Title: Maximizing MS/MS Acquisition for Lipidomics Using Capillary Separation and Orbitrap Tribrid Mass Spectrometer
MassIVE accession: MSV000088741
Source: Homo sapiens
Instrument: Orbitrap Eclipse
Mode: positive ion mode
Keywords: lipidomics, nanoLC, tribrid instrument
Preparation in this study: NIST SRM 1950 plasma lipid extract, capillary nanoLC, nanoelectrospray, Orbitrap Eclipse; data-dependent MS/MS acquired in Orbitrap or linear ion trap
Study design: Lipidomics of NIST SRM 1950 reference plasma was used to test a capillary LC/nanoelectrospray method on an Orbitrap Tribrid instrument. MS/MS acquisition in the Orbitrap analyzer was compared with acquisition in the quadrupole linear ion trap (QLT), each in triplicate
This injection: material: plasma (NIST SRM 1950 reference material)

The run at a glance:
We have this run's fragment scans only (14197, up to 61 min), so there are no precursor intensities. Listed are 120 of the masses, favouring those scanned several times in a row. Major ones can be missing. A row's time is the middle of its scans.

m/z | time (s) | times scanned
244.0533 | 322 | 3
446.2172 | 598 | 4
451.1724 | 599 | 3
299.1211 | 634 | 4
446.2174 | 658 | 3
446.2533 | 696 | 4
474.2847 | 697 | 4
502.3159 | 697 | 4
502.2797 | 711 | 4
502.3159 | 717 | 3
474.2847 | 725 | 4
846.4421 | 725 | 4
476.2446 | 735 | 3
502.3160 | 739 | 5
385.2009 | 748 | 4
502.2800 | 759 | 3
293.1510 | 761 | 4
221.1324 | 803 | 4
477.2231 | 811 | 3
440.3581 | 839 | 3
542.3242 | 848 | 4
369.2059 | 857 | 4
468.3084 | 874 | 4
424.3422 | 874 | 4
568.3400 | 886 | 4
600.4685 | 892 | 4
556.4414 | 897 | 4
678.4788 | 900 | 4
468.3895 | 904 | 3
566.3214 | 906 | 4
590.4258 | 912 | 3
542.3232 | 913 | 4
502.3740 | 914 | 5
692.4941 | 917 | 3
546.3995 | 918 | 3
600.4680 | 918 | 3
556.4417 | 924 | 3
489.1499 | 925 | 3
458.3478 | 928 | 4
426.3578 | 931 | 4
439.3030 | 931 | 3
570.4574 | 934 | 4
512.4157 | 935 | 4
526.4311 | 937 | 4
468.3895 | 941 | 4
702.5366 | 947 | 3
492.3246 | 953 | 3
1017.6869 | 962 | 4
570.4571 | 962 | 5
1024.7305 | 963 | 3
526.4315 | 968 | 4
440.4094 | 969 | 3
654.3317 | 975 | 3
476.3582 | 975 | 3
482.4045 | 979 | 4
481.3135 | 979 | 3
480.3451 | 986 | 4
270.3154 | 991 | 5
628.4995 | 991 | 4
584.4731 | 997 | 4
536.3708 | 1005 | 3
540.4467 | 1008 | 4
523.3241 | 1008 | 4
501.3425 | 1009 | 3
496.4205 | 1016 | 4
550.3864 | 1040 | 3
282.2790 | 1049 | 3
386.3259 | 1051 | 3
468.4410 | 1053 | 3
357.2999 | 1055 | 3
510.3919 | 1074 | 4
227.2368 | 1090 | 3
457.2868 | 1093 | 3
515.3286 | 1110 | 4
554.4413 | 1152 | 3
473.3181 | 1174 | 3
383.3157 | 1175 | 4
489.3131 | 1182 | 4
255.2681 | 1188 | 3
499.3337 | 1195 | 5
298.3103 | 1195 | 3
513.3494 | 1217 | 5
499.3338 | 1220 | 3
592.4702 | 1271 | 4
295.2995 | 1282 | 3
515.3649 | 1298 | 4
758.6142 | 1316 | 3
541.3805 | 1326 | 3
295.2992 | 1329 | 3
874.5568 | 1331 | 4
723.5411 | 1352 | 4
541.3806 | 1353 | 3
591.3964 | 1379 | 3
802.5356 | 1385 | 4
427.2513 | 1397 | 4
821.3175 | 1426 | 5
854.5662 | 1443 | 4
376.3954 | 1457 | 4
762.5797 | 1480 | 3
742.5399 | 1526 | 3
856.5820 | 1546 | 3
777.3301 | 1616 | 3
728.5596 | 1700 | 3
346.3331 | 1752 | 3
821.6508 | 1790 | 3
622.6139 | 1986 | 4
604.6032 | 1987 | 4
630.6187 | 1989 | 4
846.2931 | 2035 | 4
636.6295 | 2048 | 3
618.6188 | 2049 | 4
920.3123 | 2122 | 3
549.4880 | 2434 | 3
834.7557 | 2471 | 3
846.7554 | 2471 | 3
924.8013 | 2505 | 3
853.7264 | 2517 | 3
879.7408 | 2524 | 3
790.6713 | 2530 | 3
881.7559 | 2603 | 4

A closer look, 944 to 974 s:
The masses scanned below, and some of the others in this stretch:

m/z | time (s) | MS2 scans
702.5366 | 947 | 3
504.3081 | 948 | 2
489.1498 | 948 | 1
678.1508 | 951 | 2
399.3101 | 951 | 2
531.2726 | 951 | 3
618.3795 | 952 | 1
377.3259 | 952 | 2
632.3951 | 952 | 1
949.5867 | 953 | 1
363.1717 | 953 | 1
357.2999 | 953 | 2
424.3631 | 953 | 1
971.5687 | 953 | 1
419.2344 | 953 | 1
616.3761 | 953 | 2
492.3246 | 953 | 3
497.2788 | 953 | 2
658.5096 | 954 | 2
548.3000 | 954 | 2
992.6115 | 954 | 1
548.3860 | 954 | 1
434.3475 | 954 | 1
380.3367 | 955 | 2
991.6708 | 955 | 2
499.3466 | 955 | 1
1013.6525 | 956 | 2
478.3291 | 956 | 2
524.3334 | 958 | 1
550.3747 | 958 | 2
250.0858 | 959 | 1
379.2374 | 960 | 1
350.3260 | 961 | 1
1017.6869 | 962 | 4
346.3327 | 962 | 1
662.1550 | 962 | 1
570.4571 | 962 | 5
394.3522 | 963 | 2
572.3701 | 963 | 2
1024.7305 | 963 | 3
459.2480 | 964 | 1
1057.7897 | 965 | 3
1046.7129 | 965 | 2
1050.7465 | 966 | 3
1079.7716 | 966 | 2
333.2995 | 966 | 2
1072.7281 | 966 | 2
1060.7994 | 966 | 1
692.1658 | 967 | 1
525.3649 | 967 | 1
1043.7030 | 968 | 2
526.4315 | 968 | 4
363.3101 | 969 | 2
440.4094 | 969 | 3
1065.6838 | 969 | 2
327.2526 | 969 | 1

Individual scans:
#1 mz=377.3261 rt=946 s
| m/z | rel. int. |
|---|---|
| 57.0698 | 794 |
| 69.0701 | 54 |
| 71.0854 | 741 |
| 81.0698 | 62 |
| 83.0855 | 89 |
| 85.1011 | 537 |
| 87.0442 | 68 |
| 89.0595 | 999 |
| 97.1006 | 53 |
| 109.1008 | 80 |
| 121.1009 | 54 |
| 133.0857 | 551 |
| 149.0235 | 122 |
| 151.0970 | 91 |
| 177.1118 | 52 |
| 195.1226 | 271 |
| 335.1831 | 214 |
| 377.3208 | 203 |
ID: Tentatively 2-[2-[2-(2-tridecoxyethoxy)ethoxy]ethoxy]ethanol, CCCCCCCCCCCCCOCCOCCOCCOCCO or a related isomer (C21H44O5, [M+H]+). Estimated probability 0.57.
Annotated peaks: 377.3208 precursor | 195.1226 C8H19O5+ (C13H26 lost) | 151.0970 C6H15O4+ | 121.1009 C9H13+ | 109.1008 C8H13+ | 97.1006 C7H13+ | 87.0442 C4H7O2+ | 85.1011 C6H13+ | 83.0855 C6H11+ | 81.0698 C6H9+ | 71.0854 C5H11+ | 69.0701 C5H9+ | 57.0698 C4H9+

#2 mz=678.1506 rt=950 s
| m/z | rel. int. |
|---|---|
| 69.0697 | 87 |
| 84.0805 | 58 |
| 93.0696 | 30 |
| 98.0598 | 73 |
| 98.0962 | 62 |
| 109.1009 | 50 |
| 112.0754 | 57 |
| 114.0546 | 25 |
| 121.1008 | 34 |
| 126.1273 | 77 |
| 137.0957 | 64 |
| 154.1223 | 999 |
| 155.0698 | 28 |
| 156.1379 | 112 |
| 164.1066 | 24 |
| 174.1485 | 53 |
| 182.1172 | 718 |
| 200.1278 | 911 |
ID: Tentative formulas, best first: C26H32NO20+, score 0.66. Assuming C26H32NO20+: peaks explained: 200.1278 C10H18NO3+, 182.1172 C10H16NO2+, 174.1485 C9H20NO2+, 156.1379 C9H18NO+, 154.1223 C9H16NO+, 137.0957 C9H13O+, 126.1273 C8H16N+, 112.0754 C6H10NO+, 109.1009 C8H13+, 98.0962 C6H12N+, 98.0598 C5H8NO+, 84.0805 C5H10N+, 69.0697 C5H9+.

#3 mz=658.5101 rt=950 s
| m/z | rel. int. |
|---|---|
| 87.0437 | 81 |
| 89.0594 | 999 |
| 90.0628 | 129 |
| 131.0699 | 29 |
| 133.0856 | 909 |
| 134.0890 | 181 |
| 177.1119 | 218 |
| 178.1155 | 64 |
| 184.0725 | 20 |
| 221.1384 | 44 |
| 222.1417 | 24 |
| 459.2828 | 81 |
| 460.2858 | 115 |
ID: Ion C33H72NO11+, likely [M+NH4]+ of C33H68O11; structure open. Estimated probability 0.76.
Structure candidates for C33H68O11 [M+NH4]+, most likely first: 23% C13-Alcohol-10-ethoxylate, CCCCCCCCCCCCCOCCOCCOCCOCCOCCOCCOCCOCCOCCOCCO | 20% CCCCCCCCCCCC(C)OCCOCCOCCOCCOCCOCCOCCOCCOCCOCCO | 5% CC(C)CCCCCCCCCCOCCOCCOCCOCCOCCOCCOCCOCCOCCOCCO | 52% none of these
Annotated peaks: 221.1384 C10H21O5+ | 177.1119 C8H17O4+ | 133.0856 C6H13O3+ | 89.0594 C4H9O2+ | 87.0437 C4H7O2+

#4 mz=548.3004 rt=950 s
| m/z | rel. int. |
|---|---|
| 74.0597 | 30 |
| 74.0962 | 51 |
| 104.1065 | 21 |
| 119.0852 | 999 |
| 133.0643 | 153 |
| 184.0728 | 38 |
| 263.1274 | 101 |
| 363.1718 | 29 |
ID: Tentative formulas, best first: C33H42NO6+, score 0.81. Assuming C33H42NO6+: fragments: 263.1274 C15H19O4+, 133.0643 C9H9O+, 119.0852 C9H11+, 74.0962 C4H12N+.

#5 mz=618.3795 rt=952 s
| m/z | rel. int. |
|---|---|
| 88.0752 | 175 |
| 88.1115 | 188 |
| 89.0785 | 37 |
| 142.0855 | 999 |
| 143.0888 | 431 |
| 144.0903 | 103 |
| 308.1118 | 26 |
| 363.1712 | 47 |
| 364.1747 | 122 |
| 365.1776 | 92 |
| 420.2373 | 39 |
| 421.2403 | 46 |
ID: Low-mass fragments fit 142.0855 C7H12NO2+, 88.1115 C5H14N+, 88.0752 C4H10NO+.

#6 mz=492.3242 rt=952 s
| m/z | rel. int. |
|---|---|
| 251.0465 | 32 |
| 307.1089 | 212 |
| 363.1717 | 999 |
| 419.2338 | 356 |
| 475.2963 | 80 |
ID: Ion C28H47NO4P+, likely [M+NH4]+ of C28H43O4P; structure open. Estimated probability 0.76.
Structure candidates for C28H43O4P [M+NH4]+, most likely first: 46% bis(2,4-ditert-butylphenyl) hydrogen phosphate, CC(C)(C)c1ccc(OP(=O)(O)Oc2ccc(C(C)(C)C)cc2C(C)(C)C)c(C(C)(C)C)c1 | 4% bis(2,6-ditert-butylphenyl) hydrogen phosphate, CC(C)(C)c1cccc(C(C)(C)C)c1OP(=O)(O)Oc1c(C(C)(C)C)cccc1C(C)(C)C | 50% none of these
Annotated peaks: 475.2963 C28H44O4P+ (NH3 lost) | 419.2338 C24H36O4P+ (C4H11N lost) | 363.1717 C20H28O4P+ (C8H19N lost) | 307.1089 C16H20O4P+ (C12H27N lost)

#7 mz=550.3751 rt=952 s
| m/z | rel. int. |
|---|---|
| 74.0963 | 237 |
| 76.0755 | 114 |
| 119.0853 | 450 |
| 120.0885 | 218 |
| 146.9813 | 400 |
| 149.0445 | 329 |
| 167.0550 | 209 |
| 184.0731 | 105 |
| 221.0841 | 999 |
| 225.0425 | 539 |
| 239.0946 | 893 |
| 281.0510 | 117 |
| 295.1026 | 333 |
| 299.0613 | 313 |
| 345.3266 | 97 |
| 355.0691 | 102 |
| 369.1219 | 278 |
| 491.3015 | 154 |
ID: Losses from the precursor: C3H9N to 491.3015. Low-mass fragments fit 119.0853 C9H11+, 76.0755 C3H10NO+, 74.0963 C4H12N+.

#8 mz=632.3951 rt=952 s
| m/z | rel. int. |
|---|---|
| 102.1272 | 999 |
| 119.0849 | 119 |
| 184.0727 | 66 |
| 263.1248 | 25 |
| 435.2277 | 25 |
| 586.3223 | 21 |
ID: Low-mass fragments fit 119.0849 C9H11+, 102.1272 C6H16N+.

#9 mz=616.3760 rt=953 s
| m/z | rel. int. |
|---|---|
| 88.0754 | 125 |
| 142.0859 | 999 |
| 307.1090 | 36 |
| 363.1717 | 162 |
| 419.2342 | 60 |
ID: Tentative formulas, best first: C35H55NO6P+, score 0.85. Top candidate: [M+H]+ of C35H54NO6P. Assuming C35H55NO6P+: peaks explained: 419.2342 C24H36O4P+, 363.1717 C20H28O4P+, 142.0859 C7H12NO2+, 88.0754 C4H10NO+.

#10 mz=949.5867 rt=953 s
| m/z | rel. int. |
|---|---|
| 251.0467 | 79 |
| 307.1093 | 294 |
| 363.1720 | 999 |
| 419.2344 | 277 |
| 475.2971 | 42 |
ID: Appears at about the same time as scan 6, and together they fit one molecule, C28H43O4P, as [M+NH4]+ there and [2M+H]+ here. That would make the ion C56H87O8P2+.
Annotated peaks: 307.1093 C16H20O4P+ | 251.0467 C12H12O4P+

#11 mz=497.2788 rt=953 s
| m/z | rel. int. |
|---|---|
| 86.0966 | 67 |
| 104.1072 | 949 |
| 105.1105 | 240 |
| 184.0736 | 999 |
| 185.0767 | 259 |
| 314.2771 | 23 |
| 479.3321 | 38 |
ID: Comes out with scan 6, and the two masses fit one molecule, C28H43O4P, as [M+NH4]+ there and [M+Na]+ here. Without that clue: Low-mass fragments fit 104.1072 C5H14NO+, 86.0966 C5H12N+. Possible markers: 104.1072 (choline).

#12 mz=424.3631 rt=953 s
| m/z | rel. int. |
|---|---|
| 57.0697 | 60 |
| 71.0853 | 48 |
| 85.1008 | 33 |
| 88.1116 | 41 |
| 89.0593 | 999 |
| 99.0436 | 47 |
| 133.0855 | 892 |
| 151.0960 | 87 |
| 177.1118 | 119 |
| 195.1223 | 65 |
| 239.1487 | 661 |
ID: Likely Laureth-5, CCCCCCCCCCCCOCCOCCOCCOCCOCCO or a close isomer (C22H46O6, [M+NH4]+). Estimated probability 0.77.
Structure candidates for C22H46O6 [M+NH4]+, most likely first: 49% Laureth-5, CCCCCCCCCCCCOCCOCCOCCOCCOCCO | 17% CCCCCCCCCCC(C)OCCOCCOCCOCCOCCO | 9% CCCCCCCCCC(CC)OCCOCCOCCOCCOCCO | 4% CCCCCCCC(CCCC)OCCOCCOCCOCCOCCO | 21% none of these
Annotated peaks: 239.1487 C10H23O6+ (C12H27N lost) | 195.1223 C8H19O5+ | 151.0960 C6H15O4+ | 99.0436 C5H7O2+ | 71.0853 C5H11+ | 57.0697 C4H9+

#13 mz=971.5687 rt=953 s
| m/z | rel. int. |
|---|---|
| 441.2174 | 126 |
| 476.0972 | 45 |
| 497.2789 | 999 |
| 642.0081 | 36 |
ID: Elutes with scan 6, and together they fit one molecule, C28H43O4P, as [M+NH4]+ there and [2M+Na]+ here. So this ion is probably C56H86NaO8P2+.

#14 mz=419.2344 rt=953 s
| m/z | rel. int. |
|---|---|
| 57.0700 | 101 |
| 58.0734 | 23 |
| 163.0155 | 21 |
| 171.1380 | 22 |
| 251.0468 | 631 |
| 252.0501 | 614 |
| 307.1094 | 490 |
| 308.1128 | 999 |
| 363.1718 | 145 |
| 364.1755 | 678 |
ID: Best ion formula, uncertain: C24H36O4P+. Possibly formed in the source. Much of the strong signal is not assigned to this ion.

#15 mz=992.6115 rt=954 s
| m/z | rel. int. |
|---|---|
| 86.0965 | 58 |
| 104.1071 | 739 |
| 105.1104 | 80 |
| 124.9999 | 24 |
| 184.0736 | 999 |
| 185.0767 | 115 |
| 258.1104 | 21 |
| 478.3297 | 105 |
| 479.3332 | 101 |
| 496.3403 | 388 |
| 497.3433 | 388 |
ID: Low-mass fragments fit 104.1071 C5H14NO+, 86.0965 C5H12N+. Possible markers: 104.1071 (choline).

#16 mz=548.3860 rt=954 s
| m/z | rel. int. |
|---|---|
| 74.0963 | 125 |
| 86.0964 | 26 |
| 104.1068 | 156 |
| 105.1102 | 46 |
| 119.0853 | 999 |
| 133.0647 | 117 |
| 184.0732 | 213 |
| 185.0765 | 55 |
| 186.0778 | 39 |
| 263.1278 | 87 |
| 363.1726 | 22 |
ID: Low-mass fragments fit 119.0853 C9H11+, 104.1068 C5H14NO+, 74.0963 C4H12N+. Possible markers: 104.1068 (choline).

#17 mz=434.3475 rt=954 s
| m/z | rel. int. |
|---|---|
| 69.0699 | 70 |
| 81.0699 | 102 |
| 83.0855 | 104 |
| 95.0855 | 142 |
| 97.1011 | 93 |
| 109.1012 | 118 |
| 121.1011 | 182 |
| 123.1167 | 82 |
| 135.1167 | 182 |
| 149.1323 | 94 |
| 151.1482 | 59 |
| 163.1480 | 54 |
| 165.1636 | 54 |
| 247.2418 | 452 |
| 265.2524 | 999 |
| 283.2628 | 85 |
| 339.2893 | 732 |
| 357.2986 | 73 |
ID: Ion C23H48NO6+, likely [M+NH4]+ of C23H44O6; structure open. Estimated probability 0.97.
Annotated peaks: 357.2986 C21H41O4+ (C2H7NO2 lost) | 339.2893 C21H39O3+ | 283.2628 C18H35O2+ (C5H13NO4 lost) | 165.1636 C12H21+ | 163.1480 C12H19+ | 151.1482 C11H19+ | 149.1323 C11H17+ | 135.1167 C10H15+ | 123.1167 C9H15+ | 121.1011 C9H13+ | 109.1012 C8H13+ | 97.1011 C7H13+ | 95.0855 C7H11+ | 83.0855 C6H11+ | 81.0699 C6H9+ | 69.0699 C5H9+

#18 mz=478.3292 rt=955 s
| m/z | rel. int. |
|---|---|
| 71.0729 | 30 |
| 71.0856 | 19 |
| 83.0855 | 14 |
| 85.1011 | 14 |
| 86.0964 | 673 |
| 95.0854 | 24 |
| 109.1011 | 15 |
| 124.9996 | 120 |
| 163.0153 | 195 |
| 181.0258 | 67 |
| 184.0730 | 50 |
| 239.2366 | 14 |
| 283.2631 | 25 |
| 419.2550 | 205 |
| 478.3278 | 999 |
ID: Likely the lipid LPC 16:0 (C24H50NO7P, [M+H-H2O]+). Estimated probability 0.82.
Annotated peaks: 478.3278 precursor | 419.2550 C21H40O6P+ (C3H9N lost) | 184.0730 C5H15NO4P+ | 181.0258 C5H10O5P+ | 163.0153 C5H8O4P+ | 124.9996 C2H6O4P+ | 86.0964 C5H12N+

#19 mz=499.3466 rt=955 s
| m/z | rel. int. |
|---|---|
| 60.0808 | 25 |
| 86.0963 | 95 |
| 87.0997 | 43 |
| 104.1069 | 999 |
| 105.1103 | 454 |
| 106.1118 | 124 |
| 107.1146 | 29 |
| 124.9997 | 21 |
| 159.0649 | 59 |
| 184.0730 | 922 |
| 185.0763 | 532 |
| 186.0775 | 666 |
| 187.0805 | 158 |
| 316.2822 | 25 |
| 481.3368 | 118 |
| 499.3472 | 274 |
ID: Low-mass fragments fit 159.0649 C7H11O4+, 104.1069 C5H14NO+, 86.0963 C5H12N+. Possible markers: 104.1069 (choline).

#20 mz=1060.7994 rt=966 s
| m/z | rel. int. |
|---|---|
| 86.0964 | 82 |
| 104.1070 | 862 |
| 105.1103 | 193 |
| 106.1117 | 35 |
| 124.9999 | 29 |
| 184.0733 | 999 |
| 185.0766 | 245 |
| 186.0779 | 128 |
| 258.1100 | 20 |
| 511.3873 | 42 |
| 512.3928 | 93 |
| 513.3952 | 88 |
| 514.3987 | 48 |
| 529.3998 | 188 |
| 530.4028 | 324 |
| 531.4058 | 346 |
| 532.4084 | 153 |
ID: Low-mass fragments fit 104.1070 C5H14NO+, 86.0964 C5H12N+. Possible markers: 104.1070 (choline).

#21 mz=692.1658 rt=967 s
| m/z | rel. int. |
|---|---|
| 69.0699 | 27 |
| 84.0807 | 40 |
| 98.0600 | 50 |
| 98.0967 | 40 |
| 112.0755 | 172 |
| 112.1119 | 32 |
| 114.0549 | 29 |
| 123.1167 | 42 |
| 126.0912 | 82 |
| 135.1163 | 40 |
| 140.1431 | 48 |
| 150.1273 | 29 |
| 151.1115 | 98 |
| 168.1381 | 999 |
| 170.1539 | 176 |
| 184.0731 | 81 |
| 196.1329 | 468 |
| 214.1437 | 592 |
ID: Low-mass fragments fit 170.1539 C10H20NO+, 168.1381 C10H18NO+, 151.1115 C10H15O+, 126.0912 C7H12NO+, 112.0755 C6H10NO+, 98.0600 C5H8NO+. Tentative formulas, best first: C27H34NO20+, score 0.39.

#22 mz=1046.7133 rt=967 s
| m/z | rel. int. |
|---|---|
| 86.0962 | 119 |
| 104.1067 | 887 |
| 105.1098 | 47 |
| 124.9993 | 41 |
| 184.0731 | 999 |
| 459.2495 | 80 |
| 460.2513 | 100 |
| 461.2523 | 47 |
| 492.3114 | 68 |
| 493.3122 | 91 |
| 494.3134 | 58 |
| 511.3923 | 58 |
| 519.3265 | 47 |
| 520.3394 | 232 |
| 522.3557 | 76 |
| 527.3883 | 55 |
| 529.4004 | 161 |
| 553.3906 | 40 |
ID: Low-mass fragments fit 104.1067 C5H14NO+, 86.0962 C5H12N+. Possible markers: 104.1067 (choline).

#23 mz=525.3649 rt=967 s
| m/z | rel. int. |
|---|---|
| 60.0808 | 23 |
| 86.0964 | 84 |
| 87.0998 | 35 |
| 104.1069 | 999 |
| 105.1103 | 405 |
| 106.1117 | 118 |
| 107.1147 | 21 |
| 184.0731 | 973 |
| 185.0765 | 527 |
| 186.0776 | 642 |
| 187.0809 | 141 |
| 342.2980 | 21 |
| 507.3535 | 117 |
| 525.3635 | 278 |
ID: Losses from the precursor: H2O to 507.3535. Tentative formulas, best first: C27H49N4O6+, score 0.50; C25H54N2O7P+, score 0.13. Top candidate: [M+H]+ of C27H48N4O6. Assuming C27H49N4O6+: peaks explained: 507.3535 C27H47N4O5+, 185.0765 C4H13N2O6+, 104.1069 C5H14NO+, 86.0964 C5H12N+. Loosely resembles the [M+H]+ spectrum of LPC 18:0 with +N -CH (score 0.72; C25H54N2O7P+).

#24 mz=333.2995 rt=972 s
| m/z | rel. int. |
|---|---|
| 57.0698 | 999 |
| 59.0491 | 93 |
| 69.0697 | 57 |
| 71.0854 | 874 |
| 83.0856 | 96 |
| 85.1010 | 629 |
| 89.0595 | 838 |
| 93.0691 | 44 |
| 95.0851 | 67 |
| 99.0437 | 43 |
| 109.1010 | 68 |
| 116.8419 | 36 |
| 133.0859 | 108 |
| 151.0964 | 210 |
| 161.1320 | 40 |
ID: Tentatively 2-[2-(2-tridecoxyethoxy)ethoxy]ethanol, CCCCCCCCCCCCCOCCOCCOCCO or a related isomer (C19H40O4, [M+H]+). Estimated probability 0.63. Class: Organooxygen compounds.
Annotated peaks: 151.0964 C6H15O4+ (C13H26 lost) | 109.1010 C8H13+ | 99.0437 C5H7O2+ | 95.0851 C7H11+ | 93.0691 C7H9+ | 85.1010 C6H13+ | 83.0856 C6H11+ | 71.0854 C5H11+ | 69.0697 C5H9+ | 59.0491 C3H7O+ | 57.0698 C4H9+

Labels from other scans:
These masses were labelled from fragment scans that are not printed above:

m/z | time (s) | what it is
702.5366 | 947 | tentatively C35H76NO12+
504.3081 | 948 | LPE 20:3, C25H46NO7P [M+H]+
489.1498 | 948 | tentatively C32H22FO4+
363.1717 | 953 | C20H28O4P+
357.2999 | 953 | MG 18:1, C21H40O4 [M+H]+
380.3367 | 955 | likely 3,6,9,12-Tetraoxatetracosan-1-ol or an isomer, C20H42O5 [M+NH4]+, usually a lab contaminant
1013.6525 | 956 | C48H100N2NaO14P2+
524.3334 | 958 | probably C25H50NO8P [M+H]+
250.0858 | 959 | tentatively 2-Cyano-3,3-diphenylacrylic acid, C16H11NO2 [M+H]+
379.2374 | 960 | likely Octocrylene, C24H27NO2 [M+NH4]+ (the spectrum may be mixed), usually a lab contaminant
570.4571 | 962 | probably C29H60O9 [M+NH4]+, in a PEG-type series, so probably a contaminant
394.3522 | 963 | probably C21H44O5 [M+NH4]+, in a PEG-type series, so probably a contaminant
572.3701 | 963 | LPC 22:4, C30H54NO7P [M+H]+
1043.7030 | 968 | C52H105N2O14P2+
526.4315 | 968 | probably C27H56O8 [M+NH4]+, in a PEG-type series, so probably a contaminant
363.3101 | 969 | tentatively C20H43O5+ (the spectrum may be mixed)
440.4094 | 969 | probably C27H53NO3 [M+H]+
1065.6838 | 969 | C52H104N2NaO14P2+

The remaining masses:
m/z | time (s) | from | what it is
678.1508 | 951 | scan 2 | not assigned
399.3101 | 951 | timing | probably [M+H-H2O]+ of the molecule that gives 434.3475 (C23H44O6)
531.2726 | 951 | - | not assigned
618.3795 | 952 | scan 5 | not assigned
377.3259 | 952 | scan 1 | tentatively 2-[2-[2-(2-tridecoxyethoxy)ethoxy]ethoxy]ethanol or an isomer, C21H44O5 [M+H]+, usually a lab contaminant
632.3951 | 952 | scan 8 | not assigned
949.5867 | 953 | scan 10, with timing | probably [2M+H]+ of the molecule that gives 492.3246 (C28H43O4P)
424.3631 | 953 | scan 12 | likely Laureth-5 or an isomer, C22H46O6 [M+NH4]+, usually a lab contaminant
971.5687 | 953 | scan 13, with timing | probably [2M+Na]+ of the molecule that gives 492.3246 (C28H43O4P)
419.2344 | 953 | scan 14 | tentatively C24H36O4P+ (the spectrum may be mixed)
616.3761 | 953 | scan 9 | not assigned
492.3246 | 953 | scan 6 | probably C28H43O4P [M+NH4]+
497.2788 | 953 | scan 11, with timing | probably [M+Na]+ of the molecule that gives 492.3246 (C28H43O4P)
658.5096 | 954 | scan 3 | probably C33H68O11 [M+NH4]+
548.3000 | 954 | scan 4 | not assigned
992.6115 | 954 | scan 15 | not assigned
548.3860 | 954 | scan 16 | not assigned
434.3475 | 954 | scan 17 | probably C23H44O6 [M+NH4]+
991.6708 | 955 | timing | probably [2M+H]+ of the molecule that gives 478.3291 (likely LPC 16:0)
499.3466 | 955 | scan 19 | not assigned
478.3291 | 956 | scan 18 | likely LPC 16:0, C24H50NO7P [M+H-H2O]+
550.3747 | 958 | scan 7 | not assigned
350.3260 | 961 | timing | probably [M+NH4]+ of the molecule that gives 333.2995 (tentatively 2-[2-(2-tridecoxyethoxy)ethoxy]ethanol or an isomer), usually a lab contaminant
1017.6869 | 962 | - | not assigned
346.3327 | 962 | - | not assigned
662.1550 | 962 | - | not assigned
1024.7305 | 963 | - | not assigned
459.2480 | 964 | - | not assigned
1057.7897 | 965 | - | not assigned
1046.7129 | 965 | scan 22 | not assigned
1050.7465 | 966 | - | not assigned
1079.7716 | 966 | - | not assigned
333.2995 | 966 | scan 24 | tentatively 2-[2-(2-tridecoxyethoxy)ethoxy]ethanol or an isomer, C19H40O4 [M+H]+, usually a lab contaminant
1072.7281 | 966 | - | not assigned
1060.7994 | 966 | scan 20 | not assigned
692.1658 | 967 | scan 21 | not assigned
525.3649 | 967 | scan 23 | not assigned
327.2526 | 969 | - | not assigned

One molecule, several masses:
- At 953 s, 4 masses probably come from one molecule, C28H43O4P: 492.3246 [M+NH4]+, 497.2788 [M+Na]+, 949.5867 [2M+H]+ and 971.5687 [2M+Na]+.
- At 954 s, 2 masses probably come from one molecule, C23H44O6: 434.3475 [M+NH4]+ and 399.3101 [M+H-H2O]+.
- At 956 s, 2 masses probably come from one molecule, likely LPC 16:0 (C24H50NO7P): 478.3291 [M+H-H2O]+ and 991.6708 [2M+H]+.
- At 966 s, 2 masses probably come from one molecule, tentatively 2-[2-(2-tridecoxyethoxy)ethoxy]ethanol or an isomer (C19H40O4), usually a lab contaminant: 333.2995 [M+H]+ and 350.3260 [M+NH4]+.